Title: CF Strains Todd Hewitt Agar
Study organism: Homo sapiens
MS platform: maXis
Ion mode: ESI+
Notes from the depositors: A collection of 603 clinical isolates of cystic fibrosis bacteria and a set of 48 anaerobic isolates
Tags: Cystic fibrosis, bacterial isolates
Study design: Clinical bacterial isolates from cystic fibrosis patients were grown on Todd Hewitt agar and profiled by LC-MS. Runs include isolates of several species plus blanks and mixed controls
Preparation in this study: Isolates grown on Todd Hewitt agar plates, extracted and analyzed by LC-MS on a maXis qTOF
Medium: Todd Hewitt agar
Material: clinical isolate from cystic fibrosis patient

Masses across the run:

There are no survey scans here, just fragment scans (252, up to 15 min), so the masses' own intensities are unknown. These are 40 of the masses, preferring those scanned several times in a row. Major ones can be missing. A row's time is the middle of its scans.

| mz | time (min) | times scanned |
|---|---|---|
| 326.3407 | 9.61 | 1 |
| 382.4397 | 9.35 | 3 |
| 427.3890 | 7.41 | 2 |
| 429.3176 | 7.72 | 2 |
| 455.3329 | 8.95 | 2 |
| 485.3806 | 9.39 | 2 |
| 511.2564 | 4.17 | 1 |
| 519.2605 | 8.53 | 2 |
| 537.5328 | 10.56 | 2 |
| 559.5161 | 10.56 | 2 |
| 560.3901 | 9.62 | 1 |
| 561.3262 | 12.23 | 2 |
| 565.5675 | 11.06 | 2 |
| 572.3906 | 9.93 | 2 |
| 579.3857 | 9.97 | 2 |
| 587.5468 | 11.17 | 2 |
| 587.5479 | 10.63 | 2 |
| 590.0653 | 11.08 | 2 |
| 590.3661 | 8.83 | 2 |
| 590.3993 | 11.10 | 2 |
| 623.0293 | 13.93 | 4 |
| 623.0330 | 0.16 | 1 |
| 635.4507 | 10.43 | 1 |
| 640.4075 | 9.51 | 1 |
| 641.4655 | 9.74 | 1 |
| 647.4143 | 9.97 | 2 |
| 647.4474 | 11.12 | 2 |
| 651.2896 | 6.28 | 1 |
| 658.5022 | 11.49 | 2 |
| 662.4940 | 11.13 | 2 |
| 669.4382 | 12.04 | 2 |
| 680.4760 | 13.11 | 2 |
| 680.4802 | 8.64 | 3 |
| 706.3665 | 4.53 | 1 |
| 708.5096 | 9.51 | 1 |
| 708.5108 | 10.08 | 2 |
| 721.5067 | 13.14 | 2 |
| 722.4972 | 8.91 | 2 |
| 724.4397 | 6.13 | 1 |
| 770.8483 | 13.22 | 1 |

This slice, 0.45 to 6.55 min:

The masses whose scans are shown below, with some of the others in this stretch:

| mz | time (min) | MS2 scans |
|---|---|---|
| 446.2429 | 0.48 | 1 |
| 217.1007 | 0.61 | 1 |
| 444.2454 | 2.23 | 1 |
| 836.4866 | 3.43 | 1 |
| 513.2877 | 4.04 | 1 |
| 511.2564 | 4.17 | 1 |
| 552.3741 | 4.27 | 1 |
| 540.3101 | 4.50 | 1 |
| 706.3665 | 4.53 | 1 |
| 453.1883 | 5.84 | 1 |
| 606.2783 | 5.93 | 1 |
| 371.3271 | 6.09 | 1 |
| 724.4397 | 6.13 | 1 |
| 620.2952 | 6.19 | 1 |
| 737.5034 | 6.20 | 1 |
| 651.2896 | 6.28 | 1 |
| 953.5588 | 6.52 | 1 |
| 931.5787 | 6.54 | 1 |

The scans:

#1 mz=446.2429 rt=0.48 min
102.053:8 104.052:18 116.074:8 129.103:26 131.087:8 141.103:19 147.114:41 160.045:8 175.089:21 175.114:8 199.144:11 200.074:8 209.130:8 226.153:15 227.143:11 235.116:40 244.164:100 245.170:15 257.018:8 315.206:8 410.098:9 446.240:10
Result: Ion C19H36N5O5S+, likely [M+H]+ of C19H35N5O5S; structure open. Class: Polypeptides. This scan alone may not settle the call.
Peaks:
  m/z 104.052 C4H10NS+
  m/z 129.103 C6H13N2O+
  m/z 175.089 C7H15N2OS+
  m/z 175.114 C9H19OS+
  m/z 199.144 C10H19N2O2+
  m/z 200.074 C9H14NO2S+
  m/z 226.153 C11H20N3O2+
  m/z 227.143 C16H19O+
  m/z 244.164 C11H22N3O3+
  m/z 446.240 C19H36N5O5S+ (precursor)
Possible structures for C19H35N5O5S [M+H]+ (probability):
  CSCCC(N)C(=O)NC(C)C(=O)N1CCCC1C(=O)NC(CCCCN)C(=O)O (in silico), p=0.19
  not listed, p=0.81

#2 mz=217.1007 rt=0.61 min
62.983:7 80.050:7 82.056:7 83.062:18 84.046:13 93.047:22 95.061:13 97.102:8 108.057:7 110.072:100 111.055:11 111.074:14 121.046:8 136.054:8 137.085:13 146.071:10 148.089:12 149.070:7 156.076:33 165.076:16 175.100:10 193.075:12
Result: Fragments with one fitting formula: 111.055 C5H7N2O+, 97.102 C7H13+, 95.061 C5H7N2+, 80.050 C5H6N+.

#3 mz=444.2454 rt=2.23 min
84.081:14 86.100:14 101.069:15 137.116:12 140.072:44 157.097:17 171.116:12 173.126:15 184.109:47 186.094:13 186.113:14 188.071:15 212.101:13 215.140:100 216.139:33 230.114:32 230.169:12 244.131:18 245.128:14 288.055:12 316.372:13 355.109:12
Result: Fragments with one fitting formula: 84.081 C5H10N+.

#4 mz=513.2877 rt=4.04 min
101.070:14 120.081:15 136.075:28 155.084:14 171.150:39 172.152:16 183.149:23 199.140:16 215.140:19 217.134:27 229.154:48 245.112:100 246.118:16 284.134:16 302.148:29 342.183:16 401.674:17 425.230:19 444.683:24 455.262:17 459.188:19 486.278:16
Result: Mass differences fit HCN to 486.278. Fragments with one fitting formula: 171.150 C9H19N2O+, 120.081 C8H10N+, 101.070 C4H9N2O+.

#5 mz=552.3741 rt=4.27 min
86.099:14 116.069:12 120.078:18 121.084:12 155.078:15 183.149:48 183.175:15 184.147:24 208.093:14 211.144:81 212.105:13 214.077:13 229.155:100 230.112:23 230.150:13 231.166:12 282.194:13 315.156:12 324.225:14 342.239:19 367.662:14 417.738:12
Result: Best ion formula, uncertain: C28H50N5O6+.
Peaks:
  m/z 183.149 C10H19N2O+
  m/z 183.175 C12H23O+
  m/z 208.093 C6H14N3O5+
  m/z 211.144 C11H19N2O2+
  m/z 229.155 C11H21N2O3+
  m/z 230.112 C9H16N3O4+
  m/z 230.150 C10H20N3O3+
  m/z 315.156 C14H23N2O6+
Possible structures for C28H49N5O6 [M+H]+ (probability):
  CCC(C)C(N)C(=O)N1CCCC1C(=O)NC(C(=O)N1CCCC1C(=O)NC(C(=O)O)C(C)CC)C(C)CC (in silico), p=0.21
  not listed, p=0.79

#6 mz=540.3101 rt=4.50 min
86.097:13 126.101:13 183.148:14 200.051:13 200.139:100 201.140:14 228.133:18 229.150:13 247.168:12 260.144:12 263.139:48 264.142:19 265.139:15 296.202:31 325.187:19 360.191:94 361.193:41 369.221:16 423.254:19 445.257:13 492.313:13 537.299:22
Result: Fragments with one fitting formula: 86.097 C5H12N+.

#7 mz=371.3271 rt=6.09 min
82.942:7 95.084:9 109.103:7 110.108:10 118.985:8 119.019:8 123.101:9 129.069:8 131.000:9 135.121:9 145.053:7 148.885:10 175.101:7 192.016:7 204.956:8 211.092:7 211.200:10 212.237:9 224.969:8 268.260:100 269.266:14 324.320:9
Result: The ion is C21H43N2O3+. Much of the strong signal is not assigned to this ion.

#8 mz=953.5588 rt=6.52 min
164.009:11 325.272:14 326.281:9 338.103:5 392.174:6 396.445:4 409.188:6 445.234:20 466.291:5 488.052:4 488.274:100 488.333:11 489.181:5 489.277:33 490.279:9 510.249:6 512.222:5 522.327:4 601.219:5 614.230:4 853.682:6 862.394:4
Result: Probably LPE 17:1, C22H44NO7P, as [2M+Na]+. This ion alone may not settle the call.
Peaks:
  m/z 601.219 C24H43O13P2+

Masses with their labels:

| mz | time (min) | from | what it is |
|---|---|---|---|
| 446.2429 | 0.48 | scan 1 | probably C19H35N5O5S [M+H]+ |
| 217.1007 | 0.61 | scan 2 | unknown |
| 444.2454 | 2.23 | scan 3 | unknown |
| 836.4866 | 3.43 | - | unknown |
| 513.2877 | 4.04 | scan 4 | unknown |
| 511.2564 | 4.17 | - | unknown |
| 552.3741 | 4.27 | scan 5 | tentatively C28H50N5O6+ |
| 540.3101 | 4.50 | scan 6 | unknown |
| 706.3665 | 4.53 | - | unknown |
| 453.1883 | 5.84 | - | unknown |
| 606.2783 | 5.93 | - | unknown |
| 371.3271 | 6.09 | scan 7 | probably C21H43N2O3+ (the spectrum may be mixed) |
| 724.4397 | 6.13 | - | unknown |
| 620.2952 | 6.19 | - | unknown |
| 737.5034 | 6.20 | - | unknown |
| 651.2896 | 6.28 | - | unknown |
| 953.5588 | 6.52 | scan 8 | likely LPE 17:1, C22H44NO7P [2M+Na]+ |
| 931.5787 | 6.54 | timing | probably [2M+H]+ of the molecule that gives 953.5588 (likely LPE 17:1) |

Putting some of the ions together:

- At 6.52 min, 2 masses probably come from one molecule, likely LPE 17:1 (C22H44NO7P): 953.5588 [2M+Na]+ and 931.5787 [2M+H]+.